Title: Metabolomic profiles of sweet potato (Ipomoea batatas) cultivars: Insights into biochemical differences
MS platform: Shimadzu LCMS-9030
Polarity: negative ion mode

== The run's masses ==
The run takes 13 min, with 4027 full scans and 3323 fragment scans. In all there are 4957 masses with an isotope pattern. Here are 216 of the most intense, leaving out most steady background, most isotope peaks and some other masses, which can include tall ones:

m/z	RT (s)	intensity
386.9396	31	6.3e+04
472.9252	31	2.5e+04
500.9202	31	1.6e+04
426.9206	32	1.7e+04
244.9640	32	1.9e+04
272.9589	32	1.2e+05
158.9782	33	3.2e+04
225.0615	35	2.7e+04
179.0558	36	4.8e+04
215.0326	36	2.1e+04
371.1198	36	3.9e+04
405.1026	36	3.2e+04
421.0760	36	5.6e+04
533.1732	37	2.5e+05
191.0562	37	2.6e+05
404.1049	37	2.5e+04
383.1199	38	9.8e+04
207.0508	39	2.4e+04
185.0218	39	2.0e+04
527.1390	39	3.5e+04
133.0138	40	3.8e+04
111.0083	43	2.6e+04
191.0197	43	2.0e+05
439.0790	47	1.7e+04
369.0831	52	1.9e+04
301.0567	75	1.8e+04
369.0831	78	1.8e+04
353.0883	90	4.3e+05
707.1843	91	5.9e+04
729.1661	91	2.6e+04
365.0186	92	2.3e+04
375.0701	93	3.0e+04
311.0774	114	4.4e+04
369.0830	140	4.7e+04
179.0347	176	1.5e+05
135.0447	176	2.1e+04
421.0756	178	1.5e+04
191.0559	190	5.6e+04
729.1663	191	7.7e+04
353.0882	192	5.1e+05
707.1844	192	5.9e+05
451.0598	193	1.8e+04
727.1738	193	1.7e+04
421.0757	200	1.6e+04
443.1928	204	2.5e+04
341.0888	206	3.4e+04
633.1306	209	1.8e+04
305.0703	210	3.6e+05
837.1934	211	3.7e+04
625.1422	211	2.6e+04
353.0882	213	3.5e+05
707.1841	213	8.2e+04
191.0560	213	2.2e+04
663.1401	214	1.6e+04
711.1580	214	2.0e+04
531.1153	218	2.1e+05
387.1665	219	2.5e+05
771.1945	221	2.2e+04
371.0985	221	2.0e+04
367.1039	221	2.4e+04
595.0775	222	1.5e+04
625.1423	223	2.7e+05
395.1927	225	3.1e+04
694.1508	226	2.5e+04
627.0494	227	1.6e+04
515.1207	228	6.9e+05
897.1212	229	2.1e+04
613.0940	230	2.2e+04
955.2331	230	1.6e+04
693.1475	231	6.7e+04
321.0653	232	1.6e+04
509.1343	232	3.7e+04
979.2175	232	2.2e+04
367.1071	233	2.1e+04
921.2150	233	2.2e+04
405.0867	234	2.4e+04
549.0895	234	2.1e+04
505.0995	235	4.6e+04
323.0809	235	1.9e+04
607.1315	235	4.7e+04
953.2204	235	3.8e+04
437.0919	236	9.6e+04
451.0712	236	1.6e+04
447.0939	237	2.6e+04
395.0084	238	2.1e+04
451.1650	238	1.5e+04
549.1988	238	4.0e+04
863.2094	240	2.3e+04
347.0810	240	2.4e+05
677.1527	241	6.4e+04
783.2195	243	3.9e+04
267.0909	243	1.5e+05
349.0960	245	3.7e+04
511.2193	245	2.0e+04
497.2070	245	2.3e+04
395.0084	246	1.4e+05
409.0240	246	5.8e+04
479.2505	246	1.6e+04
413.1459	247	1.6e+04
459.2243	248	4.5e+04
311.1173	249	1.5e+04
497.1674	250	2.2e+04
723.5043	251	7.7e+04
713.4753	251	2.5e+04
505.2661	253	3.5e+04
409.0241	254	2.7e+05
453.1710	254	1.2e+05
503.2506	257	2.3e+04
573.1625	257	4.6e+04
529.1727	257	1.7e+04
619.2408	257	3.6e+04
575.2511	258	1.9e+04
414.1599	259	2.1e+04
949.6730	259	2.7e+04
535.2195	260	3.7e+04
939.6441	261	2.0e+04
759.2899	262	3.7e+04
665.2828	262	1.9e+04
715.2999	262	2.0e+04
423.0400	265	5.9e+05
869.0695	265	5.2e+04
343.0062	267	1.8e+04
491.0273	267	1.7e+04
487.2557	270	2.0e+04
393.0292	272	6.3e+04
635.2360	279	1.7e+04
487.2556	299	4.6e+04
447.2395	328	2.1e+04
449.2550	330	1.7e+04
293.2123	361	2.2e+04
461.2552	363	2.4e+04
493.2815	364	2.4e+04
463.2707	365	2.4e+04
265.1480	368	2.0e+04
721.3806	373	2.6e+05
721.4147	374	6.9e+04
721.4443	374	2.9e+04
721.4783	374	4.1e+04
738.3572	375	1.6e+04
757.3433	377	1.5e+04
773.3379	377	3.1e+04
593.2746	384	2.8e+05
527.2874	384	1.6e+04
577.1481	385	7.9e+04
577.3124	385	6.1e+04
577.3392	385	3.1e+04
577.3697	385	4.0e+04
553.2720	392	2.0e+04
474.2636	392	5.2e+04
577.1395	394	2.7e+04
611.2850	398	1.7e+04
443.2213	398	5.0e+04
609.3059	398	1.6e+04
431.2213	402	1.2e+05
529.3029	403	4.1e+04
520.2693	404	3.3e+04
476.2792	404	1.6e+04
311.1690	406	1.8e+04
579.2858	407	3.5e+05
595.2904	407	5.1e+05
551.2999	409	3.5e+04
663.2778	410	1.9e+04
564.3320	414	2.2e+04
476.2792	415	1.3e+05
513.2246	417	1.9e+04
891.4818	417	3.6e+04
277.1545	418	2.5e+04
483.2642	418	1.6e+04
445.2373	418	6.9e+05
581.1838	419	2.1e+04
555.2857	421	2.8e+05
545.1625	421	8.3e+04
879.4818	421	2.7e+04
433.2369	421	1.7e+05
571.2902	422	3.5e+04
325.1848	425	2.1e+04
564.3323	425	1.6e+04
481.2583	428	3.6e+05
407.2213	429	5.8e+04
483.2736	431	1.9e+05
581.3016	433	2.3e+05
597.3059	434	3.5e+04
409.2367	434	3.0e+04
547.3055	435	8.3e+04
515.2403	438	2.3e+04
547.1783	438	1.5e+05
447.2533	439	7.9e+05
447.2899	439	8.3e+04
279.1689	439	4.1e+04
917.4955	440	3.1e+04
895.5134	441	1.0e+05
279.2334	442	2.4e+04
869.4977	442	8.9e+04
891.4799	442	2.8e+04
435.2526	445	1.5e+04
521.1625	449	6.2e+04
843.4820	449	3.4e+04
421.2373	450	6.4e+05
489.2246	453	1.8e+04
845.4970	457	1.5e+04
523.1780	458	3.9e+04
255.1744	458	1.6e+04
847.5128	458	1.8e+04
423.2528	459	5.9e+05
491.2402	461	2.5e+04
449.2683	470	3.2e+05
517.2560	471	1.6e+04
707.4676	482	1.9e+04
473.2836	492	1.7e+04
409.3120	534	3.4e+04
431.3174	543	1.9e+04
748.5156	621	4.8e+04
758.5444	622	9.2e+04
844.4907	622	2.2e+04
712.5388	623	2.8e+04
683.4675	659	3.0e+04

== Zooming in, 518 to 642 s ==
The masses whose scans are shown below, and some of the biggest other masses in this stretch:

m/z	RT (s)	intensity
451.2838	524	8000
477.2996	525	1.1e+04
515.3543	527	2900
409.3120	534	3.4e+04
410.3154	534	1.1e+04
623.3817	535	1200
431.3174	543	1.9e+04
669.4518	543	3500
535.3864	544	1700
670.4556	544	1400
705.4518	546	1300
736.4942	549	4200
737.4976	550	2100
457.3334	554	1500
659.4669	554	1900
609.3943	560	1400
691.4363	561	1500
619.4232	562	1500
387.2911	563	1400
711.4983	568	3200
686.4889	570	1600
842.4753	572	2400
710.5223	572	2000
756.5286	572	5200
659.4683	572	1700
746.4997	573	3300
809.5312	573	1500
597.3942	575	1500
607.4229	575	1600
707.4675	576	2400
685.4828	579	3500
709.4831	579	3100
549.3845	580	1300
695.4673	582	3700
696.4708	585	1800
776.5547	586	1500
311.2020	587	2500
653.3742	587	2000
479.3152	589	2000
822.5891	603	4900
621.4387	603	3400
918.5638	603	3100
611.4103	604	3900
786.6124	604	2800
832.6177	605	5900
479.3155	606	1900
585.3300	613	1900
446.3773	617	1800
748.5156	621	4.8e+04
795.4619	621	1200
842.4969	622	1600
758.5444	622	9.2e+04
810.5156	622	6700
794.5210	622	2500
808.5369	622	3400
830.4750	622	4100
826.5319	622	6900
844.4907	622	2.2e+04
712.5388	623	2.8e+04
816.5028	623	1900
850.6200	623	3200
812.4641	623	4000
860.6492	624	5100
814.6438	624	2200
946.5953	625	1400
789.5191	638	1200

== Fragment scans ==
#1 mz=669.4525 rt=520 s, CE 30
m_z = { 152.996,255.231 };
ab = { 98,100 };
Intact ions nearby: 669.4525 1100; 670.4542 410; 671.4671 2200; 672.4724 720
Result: Composition C37H66O8P-; not identified further. This scan alone may not settle the call.

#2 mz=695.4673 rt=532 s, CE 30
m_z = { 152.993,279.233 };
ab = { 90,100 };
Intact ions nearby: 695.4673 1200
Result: Ion C39H68O8P-, likely [M-H]- of C39H69O8P; structure open. (p = 0.92). Likely class: Glycerophospholipids. This scan alone may not settle the call.
Assigned peaks:
279.233 C18H31O2-

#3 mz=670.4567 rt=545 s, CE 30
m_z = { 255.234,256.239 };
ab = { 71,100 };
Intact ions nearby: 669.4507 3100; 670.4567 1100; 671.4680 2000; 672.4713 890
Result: Tentative composition C37H66O8P-. What was isolated is the M+1 isotope of that ion.

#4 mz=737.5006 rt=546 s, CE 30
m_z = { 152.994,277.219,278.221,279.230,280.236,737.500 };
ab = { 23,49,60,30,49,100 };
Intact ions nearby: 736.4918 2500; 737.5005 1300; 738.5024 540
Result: Tentative composition C41H71NO8P-. What was isolated is the M+1 isotope of that ion.

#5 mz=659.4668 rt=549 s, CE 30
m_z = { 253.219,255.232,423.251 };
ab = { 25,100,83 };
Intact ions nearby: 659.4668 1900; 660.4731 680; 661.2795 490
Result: [M-H]- of C36H69O8P; a weak lead is CCCCCCC=CCCCCCCCC(=O)OC(COC(=O)CCCCCCCCCCCCCCC)COP(=O)(O)OC or something close to it. (p = 0.54). Likely class: Glycerophospholipids.
Assigned peaks:
255.232 C16H31O2-
423.251 C20H40O7P-

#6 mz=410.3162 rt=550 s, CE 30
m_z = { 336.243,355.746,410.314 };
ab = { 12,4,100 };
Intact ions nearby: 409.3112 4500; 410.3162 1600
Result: Tentative composition C28H41O2-. What was isolated is the M+1 isotope of that ion.

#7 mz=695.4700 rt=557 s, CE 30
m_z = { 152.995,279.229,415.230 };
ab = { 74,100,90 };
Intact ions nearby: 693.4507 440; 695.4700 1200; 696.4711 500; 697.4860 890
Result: Composition C39H68O8P-; not identified further. This scan alone may not settle the call.

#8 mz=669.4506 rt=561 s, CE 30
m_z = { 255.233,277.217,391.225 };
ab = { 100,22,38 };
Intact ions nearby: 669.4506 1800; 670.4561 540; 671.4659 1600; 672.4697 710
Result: Composition C37H66O8P-; not identified further. (p = 1.00). Likely class: Glycerophospholipids.
Assigned peaks:
255.233 C16H31O2-
277.217 C18H29O2-
391.225 C19H36O6P-

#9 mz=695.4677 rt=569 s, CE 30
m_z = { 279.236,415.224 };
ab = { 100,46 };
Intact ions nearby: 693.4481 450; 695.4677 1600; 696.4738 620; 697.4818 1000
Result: Composition C39H68O8P-; not identified further. This scan alone may not settle the call.

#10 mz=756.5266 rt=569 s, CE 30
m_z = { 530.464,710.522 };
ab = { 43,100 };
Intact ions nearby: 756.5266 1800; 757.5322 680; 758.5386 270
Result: Tentative composition C41H74NO11-. (p = 0.88).
Assigned peaks:
710.522 C40H72NO9- loss of CH2O2

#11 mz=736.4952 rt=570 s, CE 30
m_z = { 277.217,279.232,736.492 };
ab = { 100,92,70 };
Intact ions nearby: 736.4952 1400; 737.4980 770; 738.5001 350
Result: Ion C41H71NO8P-, likely [M-H]- of C41H72NO8P; structure open. (p = 1.00). Likely class: Glycerophospholipids.
Assigned peaks:
277.217 C18H29O2-
279.232 C18H31O2-
736.492 C41H71NO8P- precursor

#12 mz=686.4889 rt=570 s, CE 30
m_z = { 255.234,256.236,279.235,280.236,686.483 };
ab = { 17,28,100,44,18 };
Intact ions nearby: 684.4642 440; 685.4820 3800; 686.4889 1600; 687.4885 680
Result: Composition C38H70O8P-; not identified further. What was isolated is the M+1 isotope of that ion.

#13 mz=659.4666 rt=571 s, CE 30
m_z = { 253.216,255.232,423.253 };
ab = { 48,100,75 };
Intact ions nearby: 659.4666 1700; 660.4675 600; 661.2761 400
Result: [M-H]- of C36H69O8P; a weak lead is CCCCCCC=CCCCCCCCC(=O)OC(COC(=O)CCCCCCCCCCCCCCC)COP(=O)(O)OC or something close to it. (p = 0.54). Likely class: Glycerophospholipids.
Assigned peaks:
253.216 C16H29O2-
255.232 C16H31O2-
423.253 C20H40O7P-

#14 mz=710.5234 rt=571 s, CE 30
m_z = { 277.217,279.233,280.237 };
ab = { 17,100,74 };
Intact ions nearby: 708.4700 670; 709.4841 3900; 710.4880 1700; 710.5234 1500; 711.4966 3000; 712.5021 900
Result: Comes out with scan 10, and together they fit one molecule, C40H73NO9, as [M+HCOO]- there and [M-H]- here. Probably HexCer 34:3;O3, C40H73NO9, as [M-H]-. This ion alone may not settle the call. (p = 0.78) The spectrum may be mixed.
Assigned peaks:
277.217 C18H29O2-
279.233 C18H31O2-

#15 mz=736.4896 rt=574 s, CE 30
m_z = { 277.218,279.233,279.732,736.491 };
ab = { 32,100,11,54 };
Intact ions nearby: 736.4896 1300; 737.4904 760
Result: Ion C41H71NO8P-, likely [M-H]- of C41H72NO8P; structure open. (p = 0.79). Likely class: Glycerophospholipids. This scan alone may not settle the call.
Assigned peaks:
277.218 C18H29O2-
279.233 C18H31O2-
736.491 C41H71NO8P- precursor

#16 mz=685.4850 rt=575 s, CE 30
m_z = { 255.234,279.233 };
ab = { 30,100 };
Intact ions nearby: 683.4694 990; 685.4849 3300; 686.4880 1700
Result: Ion C38H70O8P-, likely [M-H]- of C38H71O8P; structure open. (p = 0.98). Likely class: Glycerophospholipids.
Assigned peaks:
255.234 C16H31O2-
279.233 C18H31O2-

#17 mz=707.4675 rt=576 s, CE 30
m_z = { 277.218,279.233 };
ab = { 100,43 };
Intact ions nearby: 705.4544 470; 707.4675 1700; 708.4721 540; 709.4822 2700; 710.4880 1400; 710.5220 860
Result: Probably PA 35:2, C38H71O8P, as [M+Na-2H]-. This ion alone may not settle the call. (p = 0.81).
Assigned peaks:
277.218 C18H29O2-
279.233 C18H31O2-

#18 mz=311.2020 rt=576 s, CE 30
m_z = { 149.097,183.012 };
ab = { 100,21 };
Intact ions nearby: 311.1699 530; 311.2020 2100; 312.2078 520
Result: Ion C21H27O2-, likely [M-H]- of C21H28O2; structure open. (p = 0.78). Likely class: Benzene and substituted derivatives.
Possible structures for C21H28O2 [M-H]- (probability):
2-[(3,5-diethyl-2-hydroxyphenyl)methyl]-4,6-diethylphenol, CCc1cc(CC)c(O)c(Cc2cc(CC)cc(CC)c2O)c1: 10%
Cc1cc(Cc2cc(C)c(C(C)C)cc2O)c(O)cc1C(C)C: 7%
2-tert-butyl-6-[(3-tert-butyl-2-hydroxyphenyl)methyl]phenol, CC(C)(C)c1cccc(Cc2cccc(C(C)(C)C)c2O)c1O: 6%
4-tert-butyl-2-[(5-tert-butyl-2-hydroxyphenyl)methyl]phenol, CC(C)(C)c1ccc(O)c(Cc2cc(C(C)(C)C)ccc2O)c1: 6%
none of these: 71%
Assigned peaks:
149.097 C10H13O-

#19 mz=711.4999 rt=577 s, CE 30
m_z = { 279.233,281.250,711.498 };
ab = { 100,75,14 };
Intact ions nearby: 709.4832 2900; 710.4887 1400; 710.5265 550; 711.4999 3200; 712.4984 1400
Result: Ion C40H72O8P-, likely [M-H]- of C40H73O8P; structure open. (p = 0.99). Likely class: Glycerophospholipids.
Possible structures for C40H73O8P [M-H]- (probability):
CCCCCC=CCC=CCCCCCCCC(=O)OCC(COP(=O)(O)OC)OC(=O)CCCCCCCC=CCCCCCCCC (in silico): 10%
CCCCCC=CCC=CCCCCCCCCCC(=O)OC(COC(=O)CCCCCCCC=CCCCCCC)COP(=O)(O)OC: 4%
CCCCCC=CCC=CCCCCCCCC(=O)OC(COC(=O)CCCCCCCC=CCCCCCCC)COP(=O)(O)OCC: 3%
none of these: 83%
Assigned peaks:
279.233 C18H31O2-
281.250 C18H33O2-
711.498 C40H72O8P- precursor

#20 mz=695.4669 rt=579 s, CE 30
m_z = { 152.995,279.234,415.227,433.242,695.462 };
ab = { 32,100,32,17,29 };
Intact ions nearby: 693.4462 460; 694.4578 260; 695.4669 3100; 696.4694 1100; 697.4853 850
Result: Composition C39H68O8P-; not identified further. This scan alone may not settle the call.

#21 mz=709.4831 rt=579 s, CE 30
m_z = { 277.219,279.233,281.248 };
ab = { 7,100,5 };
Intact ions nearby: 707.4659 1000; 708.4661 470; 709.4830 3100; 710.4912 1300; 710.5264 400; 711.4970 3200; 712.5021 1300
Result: Ion C40H70O8P-, likely [M-H]- of C40H71O8P; structure open. (p = 0.99). Likely class: Glycerophospholipids.
Possible structures for C40H71O8P [M-H]- (probability):
CCC=CCC=CCC=CCCCCCCCC(=O)OC(COC(=O)CCCCCCCC=CCCCCCCCC)COP(=O)(O)OC: 25%
CCC=CCC=CCC=CCCCCCCCCCC(=O)OC(COC(=O)CCCCCCCC=CCCCCCC)COP(=O)(O)OC: 7%
CCCCC=CCC=CCCCCCCCC(=O)OCC(COP(=O)(O)OCC)OC(=O)CCCCCCCC=CCC=CCCCCC: 6%
CCCC=CCC=CCCCCCCCC(=O)OCC(COP(=O)(O)OCCC)OC(=O)CCCCCCCC=CCC=CCCCCC: 4%
none of these: 58%
Assigned peaks:
279.233 C18H31O2-
281.248 C18H33O2-

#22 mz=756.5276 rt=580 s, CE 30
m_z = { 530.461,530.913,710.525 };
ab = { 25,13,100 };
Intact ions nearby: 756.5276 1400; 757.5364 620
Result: Comes out with scan 14, and the two masses fit one molecule, C40H73NO9, as [M-H]- there and [M+HCOO]- here. The ion is then C41H74NO11-.

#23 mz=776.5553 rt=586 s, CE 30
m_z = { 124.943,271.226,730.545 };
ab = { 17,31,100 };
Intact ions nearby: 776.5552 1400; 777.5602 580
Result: Tentative composition C41H78NO12-. (p = 0.81).
Assigned peaks:
730.545 C40H76NO10- loss of CH2O2

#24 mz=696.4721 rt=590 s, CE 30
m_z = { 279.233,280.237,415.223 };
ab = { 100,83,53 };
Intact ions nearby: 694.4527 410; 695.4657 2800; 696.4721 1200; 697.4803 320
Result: Tentative composition C39H68O8P-. What was isolated is the M+1 isotope of that ion.

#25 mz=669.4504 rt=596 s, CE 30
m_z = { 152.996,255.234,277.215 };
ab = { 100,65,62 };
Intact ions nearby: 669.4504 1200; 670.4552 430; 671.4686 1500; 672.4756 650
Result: Ion C37H66O8P-, likely [M-H]- of C37H67O8P; structure open. (p = 0.98). Likely class: Glycerophospholipids.
Assigned peaks:
152.996 C3H6O5P-
255.234 C16H31O2-

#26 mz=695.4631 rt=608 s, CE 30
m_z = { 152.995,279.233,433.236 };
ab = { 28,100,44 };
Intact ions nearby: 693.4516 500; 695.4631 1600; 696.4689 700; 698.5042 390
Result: A weak lead: PA 36:4, C39H69O8P, [M-H]-. This scan alone may not settle the call. (p = 0.68).
Assigned peaks:
152.995 C3H6O5P-
279.233 C18H31O2-
433.236 C21H38O7P-

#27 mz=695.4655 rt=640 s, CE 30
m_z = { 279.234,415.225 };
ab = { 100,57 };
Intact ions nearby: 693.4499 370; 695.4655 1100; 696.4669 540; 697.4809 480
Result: Composition C39H68O8P-; not identified further. (p = 0.99). Likely class: Glycerophospholipids.
Assigned peaks:
279.234 C18H31O2-
415.225 C21H36O6P-

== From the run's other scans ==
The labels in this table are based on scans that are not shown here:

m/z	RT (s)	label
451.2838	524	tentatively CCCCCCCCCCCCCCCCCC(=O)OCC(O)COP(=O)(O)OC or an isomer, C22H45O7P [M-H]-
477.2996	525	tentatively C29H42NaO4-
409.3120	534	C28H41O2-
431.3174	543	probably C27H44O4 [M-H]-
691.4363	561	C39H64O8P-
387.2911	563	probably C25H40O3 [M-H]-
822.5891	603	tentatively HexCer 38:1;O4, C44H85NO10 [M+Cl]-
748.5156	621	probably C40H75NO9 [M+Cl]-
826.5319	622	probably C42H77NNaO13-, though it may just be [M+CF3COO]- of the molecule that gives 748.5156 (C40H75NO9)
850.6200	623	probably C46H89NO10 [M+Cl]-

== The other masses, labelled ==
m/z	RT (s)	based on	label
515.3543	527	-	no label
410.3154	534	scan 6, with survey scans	probably an isotope peak of 409.3120
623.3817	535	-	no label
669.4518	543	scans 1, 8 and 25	probably C37H67O8P [M-H]-
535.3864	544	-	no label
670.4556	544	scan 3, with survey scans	probably an isotope peak of 669.4518
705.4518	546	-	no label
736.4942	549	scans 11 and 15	probably C41H72NO8P [M-H]-
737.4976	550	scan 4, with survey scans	probably an isotope peak of 736.4942
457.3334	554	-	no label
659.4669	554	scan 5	tentatively CCCCCCC=CCCCCCCCC(=O)OC(COC(=O)CCCCCCCCCCCCCCC)COP(=O)(O)OC or an isomer, C36H69O8P [M-H]-
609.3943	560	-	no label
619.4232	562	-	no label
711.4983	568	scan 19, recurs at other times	probably C40H73O8P [M-H]- (perhaps background, or a peak's tail)
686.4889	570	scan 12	perhaps an isotope peak of C38H70O8P-
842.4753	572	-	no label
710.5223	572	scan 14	likely HexCer 34:3;O3, C40H73NO9 [M-H]- (the spectrum may be mixed)
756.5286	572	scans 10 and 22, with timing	probably [M+HCOO]- of the molecule that gives 710.5223 (likely HexCer 34:3;O3)
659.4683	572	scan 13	tentatively CCCCCCC=CCCCCCCCC(=O)OC(COC(=O)CCCCCCCCCCCCCCC)COP(=O)(O)OC or an isomer, C36H69O8P [M-H]-
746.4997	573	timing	probably [M+Cl]- of the molecule that gives 710.5223 (likely HexCer 34:3;O3)
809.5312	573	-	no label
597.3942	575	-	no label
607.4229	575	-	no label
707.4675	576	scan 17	likely PA 35:2, C38H71O8P [M+Na-2H]-
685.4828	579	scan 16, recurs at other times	probably C38H71O8P [M-H]- (perhaps background, or a peak's tail)
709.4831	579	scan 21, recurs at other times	probably C40H71O8P [M-H]- (perhaps background, or a peak's tail)
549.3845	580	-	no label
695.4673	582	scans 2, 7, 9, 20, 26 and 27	tentatively PA 36:4, C39H69O8P [M-H]-
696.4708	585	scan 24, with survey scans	probably an isotope peak of 695.4673
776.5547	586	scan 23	tentatively C41H78NO12-
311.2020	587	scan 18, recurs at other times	probably C21H28O2 [M-H]- (perhaps background, or a peak's tail)
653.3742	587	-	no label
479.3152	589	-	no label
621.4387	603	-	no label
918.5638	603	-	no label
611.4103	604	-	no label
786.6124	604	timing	probably [M-H]- of the molecule that gives 822.5891 (tentatively HexCer 38:1;O4)
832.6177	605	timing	probably [M+HCOO]- of the molecule that gives 822.5891 (tentatively HexCer 38:1;O4)
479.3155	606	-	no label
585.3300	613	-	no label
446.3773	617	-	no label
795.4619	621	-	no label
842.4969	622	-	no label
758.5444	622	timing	probably [M+HCOO]- of the molecule that gives 748.5156 (C40H75NO9)
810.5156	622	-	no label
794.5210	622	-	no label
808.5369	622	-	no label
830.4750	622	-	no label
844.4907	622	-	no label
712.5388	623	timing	probably [M-H]- of the molecule that gives 748.5156 (C40H75NO9)
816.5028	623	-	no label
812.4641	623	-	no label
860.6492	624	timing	probably [M+HCOO]- of the molecule that gives 850.6200 (C46H89NO10)
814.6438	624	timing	probably [M-H]- of the molecule that gives 850.6200 (C46H89NO10)
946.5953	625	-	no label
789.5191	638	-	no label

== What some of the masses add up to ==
- At 572 s, 3 masses probably come from one molecule, likely HexCer 34:3;O3 (C40H73NO9): 710.5223 [M-H]-, 756.5286 [M+HCOO]- and 746.4997 [M+Cl]-.
- At 603 s, 3 masses probably come from one molecule, tentatively HexCer 38:1;O4 (C44H85NO10): 822.5891 [M+Cl]-, 786.6124 [M-H]- and 832.6177 [M+HCOO]-.
- At 621 s, 3 masses probably come from one molecule, C40H75NO9: 748.5156 [M+Cl]-, 712.5388 [M-H]- and 758.5444 [M+HCOO]-.
- At 623 s, 3 masses probably come from one molecule, C46H89NO10: 850.6200 [M+Cl]-, 814.6438 [M-H]- and 860.6492 [M+HCOO]-.